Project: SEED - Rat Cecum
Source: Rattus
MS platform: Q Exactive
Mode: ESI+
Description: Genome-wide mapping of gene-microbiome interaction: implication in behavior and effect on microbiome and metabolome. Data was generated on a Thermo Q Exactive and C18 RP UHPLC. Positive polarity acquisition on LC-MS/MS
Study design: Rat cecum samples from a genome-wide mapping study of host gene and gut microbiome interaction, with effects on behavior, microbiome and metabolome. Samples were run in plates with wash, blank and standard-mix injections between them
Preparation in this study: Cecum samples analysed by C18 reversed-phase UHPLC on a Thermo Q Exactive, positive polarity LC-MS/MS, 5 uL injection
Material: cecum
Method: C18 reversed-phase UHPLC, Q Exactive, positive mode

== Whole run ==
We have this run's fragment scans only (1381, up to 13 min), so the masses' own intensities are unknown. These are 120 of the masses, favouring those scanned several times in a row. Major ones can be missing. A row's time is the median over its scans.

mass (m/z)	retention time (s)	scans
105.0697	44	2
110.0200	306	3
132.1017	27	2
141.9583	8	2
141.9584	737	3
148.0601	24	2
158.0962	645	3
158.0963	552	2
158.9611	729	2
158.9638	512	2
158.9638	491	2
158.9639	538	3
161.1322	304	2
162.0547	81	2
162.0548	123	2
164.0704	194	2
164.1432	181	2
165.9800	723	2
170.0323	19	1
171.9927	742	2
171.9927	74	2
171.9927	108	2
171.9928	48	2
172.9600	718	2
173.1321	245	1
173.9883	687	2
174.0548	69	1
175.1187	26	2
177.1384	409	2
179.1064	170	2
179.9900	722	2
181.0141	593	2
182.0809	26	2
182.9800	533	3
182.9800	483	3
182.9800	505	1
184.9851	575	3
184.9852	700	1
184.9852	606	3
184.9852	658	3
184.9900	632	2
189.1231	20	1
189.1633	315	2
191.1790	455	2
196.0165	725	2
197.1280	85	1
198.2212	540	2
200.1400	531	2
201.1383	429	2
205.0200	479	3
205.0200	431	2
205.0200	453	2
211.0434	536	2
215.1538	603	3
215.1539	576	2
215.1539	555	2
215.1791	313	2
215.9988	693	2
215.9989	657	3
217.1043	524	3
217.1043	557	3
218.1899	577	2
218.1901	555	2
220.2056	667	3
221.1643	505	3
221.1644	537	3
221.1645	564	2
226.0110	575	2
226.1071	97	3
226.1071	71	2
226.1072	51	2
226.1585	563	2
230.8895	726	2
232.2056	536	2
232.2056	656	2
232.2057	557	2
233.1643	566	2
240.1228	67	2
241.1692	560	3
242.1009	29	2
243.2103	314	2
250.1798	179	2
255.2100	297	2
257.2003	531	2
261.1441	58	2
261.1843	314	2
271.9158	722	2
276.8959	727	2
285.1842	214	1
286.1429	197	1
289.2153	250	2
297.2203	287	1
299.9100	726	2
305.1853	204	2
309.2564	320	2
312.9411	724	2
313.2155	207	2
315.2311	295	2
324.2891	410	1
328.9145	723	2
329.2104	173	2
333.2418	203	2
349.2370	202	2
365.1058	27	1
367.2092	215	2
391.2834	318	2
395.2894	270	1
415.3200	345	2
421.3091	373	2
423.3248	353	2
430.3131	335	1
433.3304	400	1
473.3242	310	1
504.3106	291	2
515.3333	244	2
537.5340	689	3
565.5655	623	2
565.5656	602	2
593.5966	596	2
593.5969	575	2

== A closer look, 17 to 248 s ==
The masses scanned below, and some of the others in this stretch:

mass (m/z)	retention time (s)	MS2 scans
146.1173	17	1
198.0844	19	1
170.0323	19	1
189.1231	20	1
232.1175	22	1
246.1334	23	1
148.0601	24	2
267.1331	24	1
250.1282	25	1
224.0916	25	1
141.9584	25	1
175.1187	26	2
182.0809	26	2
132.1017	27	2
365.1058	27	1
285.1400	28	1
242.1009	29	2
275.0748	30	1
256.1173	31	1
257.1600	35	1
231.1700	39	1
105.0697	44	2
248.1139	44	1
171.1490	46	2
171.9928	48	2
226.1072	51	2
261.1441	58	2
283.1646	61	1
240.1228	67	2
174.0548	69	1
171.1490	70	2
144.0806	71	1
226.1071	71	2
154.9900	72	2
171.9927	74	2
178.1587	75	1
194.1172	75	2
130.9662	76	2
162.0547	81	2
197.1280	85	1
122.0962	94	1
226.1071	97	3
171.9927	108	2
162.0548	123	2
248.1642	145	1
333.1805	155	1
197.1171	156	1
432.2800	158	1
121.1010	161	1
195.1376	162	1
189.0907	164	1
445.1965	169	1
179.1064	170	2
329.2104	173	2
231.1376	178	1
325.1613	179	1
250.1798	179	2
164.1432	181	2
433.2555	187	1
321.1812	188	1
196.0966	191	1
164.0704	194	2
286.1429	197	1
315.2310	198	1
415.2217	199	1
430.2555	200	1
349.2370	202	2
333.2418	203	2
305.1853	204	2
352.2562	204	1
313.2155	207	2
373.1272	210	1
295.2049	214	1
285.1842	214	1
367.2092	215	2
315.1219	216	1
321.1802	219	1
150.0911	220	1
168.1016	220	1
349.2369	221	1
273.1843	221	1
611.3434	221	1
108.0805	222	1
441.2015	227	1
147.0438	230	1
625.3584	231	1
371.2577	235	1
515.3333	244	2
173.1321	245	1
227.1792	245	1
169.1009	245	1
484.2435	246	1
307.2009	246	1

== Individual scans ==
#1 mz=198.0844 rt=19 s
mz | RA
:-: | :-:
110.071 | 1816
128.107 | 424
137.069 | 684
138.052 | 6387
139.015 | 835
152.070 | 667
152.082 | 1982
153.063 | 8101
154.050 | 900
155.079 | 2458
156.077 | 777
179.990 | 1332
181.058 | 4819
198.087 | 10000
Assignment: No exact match. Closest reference: a known compound, CCCNC(CCCNC(N)=O)C(=O)O ([M+Na]+ 240.1319), shifted by -42.0470 (-C3H6). Formula C6H13N3O3, [M+Na]+. The scaffold is a hypothesis.
Peak formulas, by exact mass: 137.069 = C5H10N2NaO+ loss of CH3NO2; 138.052 = C5H9NNaO2+ loss of CH4N2O; 153.063 = C5H10N2NaO2+ loss of CH3NO; 155.079 = C5H12N2NaO2+ loss of HNCO; 181.058 = C6H10N2NaO3+ loss of NH3

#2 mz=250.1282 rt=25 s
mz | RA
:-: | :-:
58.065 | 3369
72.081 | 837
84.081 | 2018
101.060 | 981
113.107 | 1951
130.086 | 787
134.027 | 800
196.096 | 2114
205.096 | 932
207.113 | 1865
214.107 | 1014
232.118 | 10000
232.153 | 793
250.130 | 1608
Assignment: C10H20NO6+; most likely C10H19NO6 as [M+H]+. No structure assigned. Confidence 0.90.
Peak formulas, by exact mass: 58.065 = C3H8N+; 72.081 = C4H10N+; 84.081 = C5H10N+; 101.060 = C5H9O2+; 130.086 = C6H12NO2+; 196.096 = C10H14NO3+ loss of 3 H2O; 214.107 = C10H16NO4+ loss of 2 H2O; 232.118 = C10H18NO5+ loss of H2O; 250.130 = C10H20NO6+ (precursor)

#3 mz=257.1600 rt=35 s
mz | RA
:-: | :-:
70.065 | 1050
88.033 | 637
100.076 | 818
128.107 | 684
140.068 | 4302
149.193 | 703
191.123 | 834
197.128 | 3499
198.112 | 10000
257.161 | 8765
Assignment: C11H21N4O3+; most likely C11H20N4O3 as [M+H]+. No structure assigned. Confidence 0.93.
Structure candidates for C11H20N4O3 [M+H]+, most likely first: N=C(N)NCCCCC(=O)N1CCCC1C(=O)O (in silico) 0.16; not listed 0.84
Peak formulas, by exact mass: 70.065 = C4H8N+; 100.076 = C5H10NO+; 128.107 = C7H14NO+; 140.068 = C5H8N4O+•; 197.128 = C10H17N2O2+ loss of CH4N2O; 198.112 = C10H16NO3+ loss of CH5N3; 257.161 = C11H21N4O3+ (precursor)

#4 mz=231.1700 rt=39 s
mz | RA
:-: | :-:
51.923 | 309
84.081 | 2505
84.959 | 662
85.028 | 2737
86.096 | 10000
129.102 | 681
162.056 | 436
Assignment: [M+H]+ of C11H22N2O3; a weak lead is ValylIsoleucine, CCC(C)C(NC(=O)C(N)C(C)C)C(=O)O or something close to it. A better scan would help confirm this. Confidence 0.58.
Peak formulas, by exact mass: 84.081 = C5H10N+; 85.028 = C4H5O2+; 86.096 = C5H12N+; 129.102 = C6H13N2O+

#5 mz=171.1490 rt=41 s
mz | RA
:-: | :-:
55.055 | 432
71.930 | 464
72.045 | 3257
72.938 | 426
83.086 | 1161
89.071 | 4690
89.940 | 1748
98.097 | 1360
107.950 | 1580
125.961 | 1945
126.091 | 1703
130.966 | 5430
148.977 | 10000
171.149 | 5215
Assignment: Best ion formula, uncertain: C9H19N2O+. Some main peaks are unassigned, so the spectrum may be mixed.

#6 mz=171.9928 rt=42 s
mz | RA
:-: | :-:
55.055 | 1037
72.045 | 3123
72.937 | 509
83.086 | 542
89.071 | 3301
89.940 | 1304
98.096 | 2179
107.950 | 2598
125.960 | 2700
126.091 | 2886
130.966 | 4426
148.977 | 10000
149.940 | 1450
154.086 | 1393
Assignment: Reads as iron adduct ion (FeC4H8N2O2+). Confidence 0.90.

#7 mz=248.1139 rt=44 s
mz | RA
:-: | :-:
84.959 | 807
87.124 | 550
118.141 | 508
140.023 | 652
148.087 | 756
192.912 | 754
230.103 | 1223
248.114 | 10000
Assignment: Best ion formula, uncertain: C11H14N5O2+. A better scan would help confirm this.

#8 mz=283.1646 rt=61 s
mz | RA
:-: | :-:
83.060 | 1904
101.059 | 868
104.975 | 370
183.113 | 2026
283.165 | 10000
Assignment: Best ion formula, uncertain: C14H23N2O4+. A better scan would help confirm this. Confidence 0.70.
Peak formulas, by exact mass: 83.060 = C4H7N2+; 101.059 = C5H9O2+; 183.113 = C9H15N2O2+; 283.165 = C14H23N2O4+ (precursor)

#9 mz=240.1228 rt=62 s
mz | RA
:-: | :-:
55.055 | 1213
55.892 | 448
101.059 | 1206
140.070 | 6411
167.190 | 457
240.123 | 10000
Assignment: C12H18NO4+; most likely C12H17NO4 as [M+H]+. No structure assigned. A better scan would help confirm this. Confidence 0.78.
Peak formulas, by exact mass: 55.055 = C4H7+; 101.059 = C5H9O2+; 140.070 = C7H10NO2+; 240.123 = C12H18NO4+ (precursor)

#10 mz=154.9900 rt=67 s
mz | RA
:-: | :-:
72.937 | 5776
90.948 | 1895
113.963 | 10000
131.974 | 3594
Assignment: Reads as inorganic or metal-containing ion. Confidence 0.80.

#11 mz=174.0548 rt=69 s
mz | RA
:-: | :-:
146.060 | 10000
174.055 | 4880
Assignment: Likely 2-quinolinecarboxylic acid, O=C(O)c1ccc2ccccc2n1 (C10H7NO2, [M+H]+). Confidence 0.71.
Structure candidates for C10H7NO2 [M+H]+, most likely first: 2-quinolinecarboxylic acid, O=C(O)c1ccc2ccccc2n1 0.71; not listed 0.29
Peak formulas, by exact mass: 146.060 = C9H8NO+ loss of CO; 174.055 = C10H8NO2+ (precursor)

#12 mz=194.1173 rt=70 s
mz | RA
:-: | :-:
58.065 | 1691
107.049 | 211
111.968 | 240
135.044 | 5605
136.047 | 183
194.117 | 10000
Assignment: [M]+ of C11H16NO2; best candidate, uncertain: (4-carboxyphenyl)methyl-trimethylazanium, C[N+](C)(C)Cc1ccc(C(=O)O)cc1. Confidence 0.58.
Structure candidates for C11H16NO2 [M]+, most likely first: (4-carboxyphenyl)methyl-trimethylazanium, C[N+](C)(C)Cc1ccc(C(=O)O)cc1 0.58; (3-carboxyphenyl)methyl-trimethylazanium, C[N+](C)(C)Cc1cccc(C(=O)O)c1 0.06; not listed 0.36
Peak formulas, by exact mass: 58.065 = C3H8N+; 135.044 = C8H7O2+ loss of C3H9N; 194.117 = C11H16NO2+ (precursor)

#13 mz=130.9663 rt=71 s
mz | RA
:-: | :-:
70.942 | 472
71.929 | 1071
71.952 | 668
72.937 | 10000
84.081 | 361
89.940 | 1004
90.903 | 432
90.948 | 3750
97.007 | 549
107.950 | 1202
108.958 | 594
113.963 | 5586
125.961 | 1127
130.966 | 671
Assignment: Reads as inorganic or metal-containing ion. Confidence 0.80.

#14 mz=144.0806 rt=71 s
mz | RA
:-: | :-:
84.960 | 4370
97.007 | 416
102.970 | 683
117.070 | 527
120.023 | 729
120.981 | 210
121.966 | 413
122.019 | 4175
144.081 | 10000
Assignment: Reads as inorganic or metal-containing ion. A better scan would help confirm this. Confidence 0.78.

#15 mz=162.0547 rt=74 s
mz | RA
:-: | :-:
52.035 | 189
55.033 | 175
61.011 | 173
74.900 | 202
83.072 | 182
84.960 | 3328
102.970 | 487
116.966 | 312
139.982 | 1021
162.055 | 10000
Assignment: The ion is C9H8NO2+. Possibly formed in the source.

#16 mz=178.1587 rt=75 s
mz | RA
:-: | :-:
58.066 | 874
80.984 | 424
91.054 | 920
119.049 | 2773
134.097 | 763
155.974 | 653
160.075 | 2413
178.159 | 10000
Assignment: Best ion formula, uncertain: C12H20N+. A better scan would help confirm this.

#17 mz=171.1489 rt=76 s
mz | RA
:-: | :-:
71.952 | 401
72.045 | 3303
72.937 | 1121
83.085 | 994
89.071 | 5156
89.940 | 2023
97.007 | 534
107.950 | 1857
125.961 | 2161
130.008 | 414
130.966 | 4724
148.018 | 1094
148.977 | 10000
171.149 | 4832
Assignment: Best ion formula, uncertain: C9H19N2O+. Some main peaks are unassigned, so the spectrum may be mixed.

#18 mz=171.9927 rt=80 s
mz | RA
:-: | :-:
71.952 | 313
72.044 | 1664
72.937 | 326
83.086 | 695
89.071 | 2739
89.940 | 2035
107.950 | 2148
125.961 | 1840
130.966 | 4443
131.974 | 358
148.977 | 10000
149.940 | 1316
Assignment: Reads as inorganic or metal-containing ion. Confidence 0.80.

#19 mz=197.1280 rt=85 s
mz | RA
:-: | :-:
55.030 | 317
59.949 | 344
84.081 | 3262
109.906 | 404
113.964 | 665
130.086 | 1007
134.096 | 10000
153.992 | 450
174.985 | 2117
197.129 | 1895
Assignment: Likely alpha-Amino-1H-pyrrole-1-hexanoic acid, NC(CCCCn1cccc1)C(=O)O (C10H16N2O2, [M+H]+). Confidence 0.71.
Structure candidates for C10H16N2O2 [M+H]+, most likely first: alpha-Amino-1H-pyrrole-1-hexanoic acid, NC(CCCCn1cccc1)C(=O)O 0.71; not listed 0.29
Peak formulas, by exact mass: 84.081 = C5H10N+; 130.086 = C6H12NO2+ (*CCCCC(N)C(=O)O); 134.096 = C9H12N+ loss of CH5NO2; 197.129 = C10H17N2O2+ (precursor)

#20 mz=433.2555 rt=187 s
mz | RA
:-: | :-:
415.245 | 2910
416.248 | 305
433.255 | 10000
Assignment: The ion is C23H38NaO6+. Confidence 0.96.
Peak formulas, by exact mass: 415.245 = C23H36NaO5+ loss of H2O; 433.255 = C23H38NaO6+ (precursor)

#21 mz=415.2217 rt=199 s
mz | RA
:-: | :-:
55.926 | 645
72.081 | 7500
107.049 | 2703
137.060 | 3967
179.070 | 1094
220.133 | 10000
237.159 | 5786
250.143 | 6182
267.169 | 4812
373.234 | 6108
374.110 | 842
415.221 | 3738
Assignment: C23H31N2O5+; most likely C23H30N2O5 as [M+H]+. No structure assigned. Confidence 0.97.
Structure candidates for C23H30N2O5 [M+H]+, most likely first: COc1cc(CCC(=O)NCCCCNC(=O)CCc2ccc(O)cc2)ccc1O (in silico) 0.21; not listed 0.79
Peak formulas, by exact mass: 72.081 = C4H10N+; 107.049 = C7H7O+; 137.060 = C8H9O2+; 179.070 = C10H11O3+; 220.133 = C13H18NO2+; 237.159 = C13H21N2O2+; 250.143 = C14H20NO3+; 267.169 = C14H23N2O3+; 415.221 = C23H31N2O5+ (precursor)

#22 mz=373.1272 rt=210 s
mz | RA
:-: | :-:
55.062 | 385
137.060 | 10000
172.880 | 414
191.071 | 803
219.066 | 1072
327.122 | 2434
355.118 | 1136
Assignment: The ion is C20H21O7+. Confidence 1.00.
Peak formulas, by exact mass: 137.060 = C8H9O2+; 191.071 = C11H11O3+; 219.066 = C12H11O4+; 327.122 = C19H19O5+ loss of CH2O2; 355.118 = C20H19O6+ loss of H2O

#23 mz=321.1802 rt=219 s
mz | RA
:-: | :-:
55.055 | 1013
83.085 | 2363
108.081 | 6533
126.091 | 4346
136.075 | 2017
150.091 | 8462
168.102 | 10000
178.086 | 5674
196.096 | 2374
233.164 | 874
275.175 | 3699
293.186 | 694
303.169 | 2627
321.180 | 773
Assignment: C17H25N2O4+; most likely C17H24N2O4 as [M+H]+. No structure assigned. Confidence 0.92.
Peak formulas, by exact mass: 55.055 = C4H7+; 83.085 = C6H11+; 108.081 = C7H10N+; 126.091 = C7H12NO+; 136.075 = C8H10NO+; 150.091 = C9H12NO+; 168.102 = C9H14NO2+; 178.086 = C10H12NO2+; 196.096 = C10H14NO3+; 233.164 = C14H21N2O+ loss of C3H4O3; 275.175 = C16H23N2O2+ loss of CH2O2; 293.186 = C16H25N2O3+ loss of CO; 303.169 = C17H23N2O3+ loss of H2O; 321.180 = C17H25N2O4+ (precursor)

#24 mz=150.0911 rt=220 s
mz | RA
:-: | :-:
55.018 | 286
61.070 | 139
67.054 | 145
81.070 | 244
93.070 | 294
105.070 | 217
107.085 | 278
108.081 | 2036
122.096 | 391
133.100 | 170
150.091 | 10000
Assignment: The ion is C9H12NO+. Confidence 0.99.
Peak formulas, by exact mass: 55.018 = C3H3O+ loss of C6H9N; 67.054 = C5H7+ loss of C4H5NO; 81.070 = C6H9+ loss of C3H3NO; 93.070 = C7H9+ loss of C2H3NO; 105.070 = C8H9+ loss of CH3NO; 107.085 = C8H11+ loss of HNCO; 108.081 = C7H10N+ loss of C2H2O; 122.096 = C8H12N+ loss of CO; 150.091 = C9H12NO+ (precursor)

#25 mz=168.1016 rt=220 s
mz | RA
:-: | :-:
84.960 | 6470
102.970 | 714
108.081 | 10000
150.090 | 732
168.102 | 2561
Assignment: C9H14NO2+; most likely C9H13NO2 as [M+H]+. No structure assigned. Confidence 0.99.
Peak formulas, by exact mass: 108.081 = C7H10N+ loss of C2H4O2; 150.090 = C9H12NO+ loss of H2O; 168.102 = C9H14NO2+ (precursor)

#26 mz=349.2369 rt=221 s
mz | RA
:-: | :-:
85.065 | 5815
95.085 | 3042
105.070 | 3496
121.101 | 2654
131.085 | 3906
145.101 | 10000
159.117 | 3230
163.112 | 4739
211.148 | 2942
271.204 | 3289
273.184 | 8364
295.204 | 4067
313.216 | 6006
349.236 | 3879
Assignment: C21H33O4+; most likely C21H32O4 as [M+H]+. No structure assigned. Confidence 0.94.
Structure candidates for C21H32O4 [M+H]+, most likely first: CC(=O)C1CCC2(O)C1(C)CCC1C34CCC(O)CC3CCC12OC4 0.06; CC(=O)C1(O)CCC2C3CCC4CC(O)CCC4(C)C3C(=O)CC21C 0.05; Alfadolone, CC12CC(=O)C3C(CCC4CC(O)CCC43C)C1CCC2C(=O)CO 0.04; CC(=O)C1CCC2C3CCC4CC(O)C(O)CC4(C)C3C(=O)CC12C 0.03; not listed 0.82
Peak formulas, by exact mass: 85.065 = C5H9O+; 95.085 = C7H11+; 105.070 = C8H9+; 121.101 = C9H13+; 131.085 = C10H11+; 145.101 = C11H13+; 159.117 = C12H15+; 163.112 = C11H15O+; 273.184 = C18H25O2+ loss of C3H8O2; 295.204 = C21H27O+ loss of 3 H2O; 313.216 = C21H29O2+ loss of 2 H2O; 349.236 = C21H33O4+ (precursor)

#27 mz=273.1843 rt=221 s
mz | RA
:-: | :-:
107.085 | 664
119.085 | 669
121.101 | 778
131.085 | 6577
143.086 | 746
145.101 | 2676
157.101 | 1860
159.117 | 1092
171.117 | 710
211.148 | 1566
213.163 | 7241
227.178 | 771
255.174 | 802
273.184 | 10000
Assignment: The ion is C18H25O2+. Confidence 1.00.
Peak formulas, by exact mass: 107.085 = C8H11+; 119.085 = C9H11+; 121.101 = C9H13+; 131.085 = C10H11+; 143.086 = C11H11+; 145.101 = C11H13+; 157.101 = C12H13+; 159.117 = C12H15+; 171.117 = C13H15+; 211.148 = C16H19+ loss of C2H6O2; 213.163 = C16H21+ loss of C2H4O2; 227.178 = C17H23+ loss of CH2O2; 255.174 = C18H23O+ loss of H2O; 273.184 = C18H25O2+ (precursor)

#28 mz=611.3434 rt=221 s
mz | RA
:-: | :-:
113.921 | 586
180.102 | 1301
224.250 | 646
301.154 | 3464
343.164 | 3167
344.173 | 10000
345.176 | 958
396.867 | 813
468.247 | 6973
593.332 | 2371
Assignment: C33H47N4O7+; most likely C33H46N4O7 as [M+H]+. No structure assigned. Confidence 0.93.
Peak formulas, by exact mass: 180.102 = C10H14NO2+; 301.154 = C17H21N2O3+; 343.164 = C19H23N2O4+; 344.173 = C19H24N2O4+•; 468.247 = C26H34N3O5+; 593.332 = C33H45N4O6+ loss of H2O

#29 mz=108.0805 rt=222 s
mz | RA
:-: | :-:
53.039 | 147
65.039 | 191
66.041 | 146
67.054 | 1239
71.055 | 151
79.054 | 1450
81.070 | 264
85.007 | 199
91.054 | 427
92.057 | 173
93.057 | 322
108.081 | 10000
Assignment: The ion is C7H10N+. Confidence 1.00.
Peak formulas, by exact mass: 53.039 = C4H5+ loss of C3H5N; 65.039 = C5H5+ loss of C2H5N; 67.054 = C5H7+ loss of C2H3N; 79.054 = C6H7+ loss of CH3N; 81.070 = C6H9+ loss of HCN; 91.054 = C7H7+ loss of NH3; 93.057 = C6H7N+•; 108.081 = C7H10N+ (precursor)

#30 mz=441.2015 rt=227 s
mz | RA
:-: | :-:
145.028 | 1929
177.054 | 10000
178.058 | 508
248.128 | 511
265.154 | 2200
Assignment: Neutral formula C24H28N2O6 ([M+H]+); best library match Diferuloyl putrescine, SMILES COc1cc(C=CC(=O)NCCCCNC(=O)C=Cc2ccc(O)c(OC)c2)ccc1O.
Peak formulas, by exact mass: 145.028 = C9H5O2+; 177.054 = C10H9O3+ feruloyl acylium; 248.128 = C14H18NO3+ (*CCCCNC(=O)C=Cc1ccc(O)c(OC)c1); 265.154 = C14H21N2O3+ (*NCCCCNC(=O)C=Cc1ccc(O)c(OC)c1)

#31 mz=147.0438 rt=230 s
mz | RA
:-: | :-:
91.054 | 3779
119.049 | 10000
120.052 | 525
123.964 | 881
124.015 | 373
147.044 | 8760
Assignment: The ion is C9H7O2+. Confidence 1.00.
Peak formulas, by exact mass: 91.054 = C7H7+ loss of C2O2; 119.049 = C8H7O+ loss of CO; 147.044 = C9H7O2+ (precursor)

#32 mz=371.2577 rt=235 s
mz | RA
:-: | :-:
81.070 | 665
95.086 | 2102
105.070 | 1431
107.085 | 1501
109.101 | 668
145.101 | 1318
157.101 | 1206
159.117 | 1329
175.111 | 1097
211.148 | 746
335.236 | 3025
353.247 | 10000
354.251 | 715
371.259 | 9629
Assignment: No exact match. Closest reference: Deoxycholic acid, CC(CCC(=O)O)C1CCC2C3CCC4CC(O)CCC4(C)C3CC(O)C12C ([M+H-H2O]+ 375.2894), shifted by -4.0313 (-H4). That gives C24H35O3+. Treat the relationship as a lead only.
Peak formulas, by exact mass: 81.070 = C6H9+; 95.086 = C7H11+; 105.070 = C8H9+; 107.085 = C8H11+; 109.101 = C8H13+; 145.101 = C11H13+; 157.101 = C12H13+; 159.117 = C12H15+; 211.148 = C16H19+; 335.236 = C24H31O+ loss of 2 H2O; 353.247 = C24H33O2+ loss of H2O; 371.259 = C24H35O3+ (precursor)

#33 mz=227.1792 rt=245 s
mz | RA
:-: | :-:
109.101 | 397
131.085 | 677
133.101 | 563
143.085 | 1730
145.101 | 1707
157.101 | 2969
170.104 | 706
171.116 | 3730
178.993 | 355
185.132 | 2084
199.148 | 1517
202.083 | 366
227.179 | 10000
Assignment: The ion is C17H23+. Confidence 1.00.
Peak formulas, by exact mass: 109.101 = C8H13+; 131.085 = C10H11+ loss of C7H12; 133.101 = C10H13+ loss of C7H10; 143.085 = C11H11+ loss of C6H12; 145.101 = C11H13+ loss of C6H10; 157.101 = C12H13+ loss of C5H10; 171.116 = C13H15+ loss of C4H8; 185.132 = C14H17+ loss of C3H6; 199.148 = C15H19+ loss of C2H4; 227.179 = C17H23+ (precursor)

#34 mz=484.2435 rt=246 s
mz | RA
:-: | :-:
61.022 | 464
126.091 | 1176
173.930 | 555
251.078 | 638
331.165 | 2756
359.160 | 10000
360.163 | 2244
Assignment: The ion is C26H34N3O6+. Confidence 0.98. Likely class: Tetrapyrroles and derivatives.
Peak formulas, by exact mass: 126.091 = C7H12NO+; 331.165 = C18H23N2O4+; 359.160 = C19H23N2O5+

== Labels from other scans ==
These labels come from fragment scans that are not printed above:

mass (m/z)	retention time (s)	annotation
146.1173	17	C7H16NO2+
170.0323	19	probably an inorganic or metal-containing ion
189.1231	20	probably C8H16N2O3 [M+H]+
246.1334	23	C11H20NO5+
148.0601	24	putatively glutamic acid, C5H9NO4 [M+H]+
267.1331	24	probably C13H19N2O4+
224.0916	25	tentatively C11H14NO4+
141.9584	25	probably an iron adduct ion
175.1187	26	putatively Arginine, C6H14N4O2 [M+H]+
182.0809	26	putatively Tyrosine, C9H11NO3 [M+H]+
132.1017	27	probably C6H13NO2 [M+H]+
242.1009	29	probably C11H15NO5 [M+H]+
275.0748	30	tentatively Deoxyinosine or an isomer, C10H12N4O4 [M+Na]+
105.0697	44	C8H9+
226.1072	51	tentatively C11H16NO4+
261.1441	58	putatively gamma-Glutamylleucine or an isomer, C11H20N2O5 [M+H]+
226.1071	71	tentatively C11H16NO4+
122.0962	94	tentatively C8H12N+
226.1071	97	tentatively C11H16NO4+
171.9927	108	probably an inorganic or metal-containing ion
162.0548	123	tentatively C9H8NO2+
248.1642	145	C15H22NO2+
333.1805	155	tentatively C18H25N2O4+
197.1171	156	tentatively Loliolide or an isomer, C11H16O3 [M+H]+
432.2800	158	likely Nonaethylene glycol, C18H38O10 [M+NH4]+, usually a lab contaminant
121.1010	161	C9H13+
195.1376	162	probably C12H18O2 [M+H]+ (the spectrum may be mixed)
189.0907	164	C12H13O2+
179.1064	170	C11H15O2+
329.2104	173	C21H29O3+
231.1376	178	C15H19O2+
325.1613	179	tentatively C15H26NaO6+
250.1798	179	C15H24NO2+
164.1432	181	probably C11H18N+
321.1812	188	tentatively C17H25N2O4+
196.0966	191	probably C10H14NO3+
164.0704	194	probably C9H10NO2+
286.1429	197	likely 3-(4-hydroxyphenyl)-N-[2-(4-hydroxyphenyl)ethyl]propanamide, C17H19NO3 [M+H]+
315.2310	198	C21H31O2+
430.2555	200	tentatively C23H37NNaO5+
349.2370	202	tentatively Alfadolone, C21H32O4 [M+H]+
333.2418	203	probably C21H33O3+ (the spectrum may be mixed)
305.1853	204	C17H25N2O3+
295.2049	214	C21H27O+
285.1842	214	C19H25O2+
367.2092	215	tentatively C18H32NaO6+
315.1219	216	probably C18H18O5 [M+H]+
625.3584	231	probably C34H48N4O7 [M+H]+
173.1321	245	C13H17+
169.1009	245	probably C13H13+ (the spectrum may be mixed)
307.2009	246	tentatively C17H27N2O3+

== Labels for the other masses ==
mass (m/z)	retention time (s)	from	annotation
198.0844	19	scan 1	probably C6H13N3O3 [M+Na]+
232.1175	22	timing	probably [M+H-H2O]+ of the molecule that gives 250.1282 (C10H19NO6)
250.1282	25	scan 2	probably C10H19NO6 [M+H]+
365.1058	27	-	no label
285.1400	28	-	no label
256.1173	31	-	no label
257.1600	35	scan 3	probably C11H20N4O3 [M+H]+
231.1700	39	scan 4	tentatively ValylIsoleucine or an isomer, C11H22N2O3 [M+H]+
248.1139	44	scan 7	tentatively C11H14N5O2+
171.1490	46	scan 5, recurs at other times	tentatively C9H19N2O+ (the spectrum may be mixed) (perhaps background, or a peak's tail)
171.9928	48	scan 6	probably an iron adduct ion
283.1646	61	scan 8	tentatively C14H23N2O4+
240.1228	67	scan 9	probably C12H17NO4 [M+H]+
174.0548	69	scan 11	likely 2-quinolinecarboxylic acid, C10H7NO2 [M+H]+
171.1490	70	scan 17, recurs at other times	tentatively C9H19N2O+ (the spectrum may be mixed) (perhaps background, or a peak's tail)
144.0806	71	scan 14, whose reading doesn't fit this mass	no label
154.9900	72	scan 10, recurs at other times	probably an inorganic or metal-containing ion (perhaps background, or a peak's tail)
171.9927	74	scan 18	probably an inorganic or metal-containing ion
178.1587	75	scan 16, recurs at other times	tentatively C12H20N+ (perhaps background, or a peak's tail)
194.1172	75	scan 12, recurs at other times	tentatively (4-carboxyphenyl)methyl-trimethylazanium, C11H16NO2 [M]+, usually a lab contaminant (perhaps background, or a peak's tail)
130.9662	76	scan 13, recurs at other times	probably an inorganic or metal-containing ion (perhaps background, or a peak's tail)
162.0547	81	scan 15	probably C9H8NO2+
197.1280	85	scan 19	likely alpha-Amino-1H-pyrrole-1-hexanoic acid, C10H16N2O2 [M+H]+
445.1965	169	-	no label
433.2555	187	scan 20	C23H38NaO6+
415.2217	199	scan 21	probably C23H30N2O5 [M+H]+
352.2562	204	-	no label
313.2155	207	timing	probably [M+H-2H2O]+ of the molecule that gives 349.2370 (tentatively Alfadolone)
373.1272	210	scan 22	C20H21O7+
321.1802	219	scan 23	probably C17H24N2O4 [M+H]+
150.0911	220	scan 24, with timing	probably [M+H-H2O]+ of the molecule that gives 168.1016 (C9H13NO2)
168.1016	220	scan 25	probably C9H13NO2 [M+H]+
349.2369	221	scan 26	probably C21H32O4 [M+H]+
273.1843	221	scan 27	C18H25O2+
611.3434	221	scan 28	probably C33H46N4O7 [M+H]+
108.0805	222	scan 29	C7H10N+
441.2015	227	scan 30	putatively Diferuloyl putrescine, C24H28N2O6 [M+H]+
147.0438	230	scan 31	C9H7O2+
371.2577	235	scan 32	C24H35O3+
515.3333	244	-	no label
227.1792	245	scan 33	C17H23+
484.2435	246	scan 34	C26H34N3O6+

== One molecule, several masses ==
- At 25 s, 2 masses probably come from one molecule, C10H19NO6: 250.1282 [M+H]+ and 232.1175 [M+H-H2O]+.
- At 202 s, 2 masses probably come from one molecule, tentatively Alfadolone (C21H32O4): 349.2370 [M+H]+ and 313.2155 [M+H-2H2O]+.
- At 220 s, 2 masses probably come from one molecule, C9H13NO2: 168.1016 [M+H]+ and 150.0911 [M+H-H2O]+.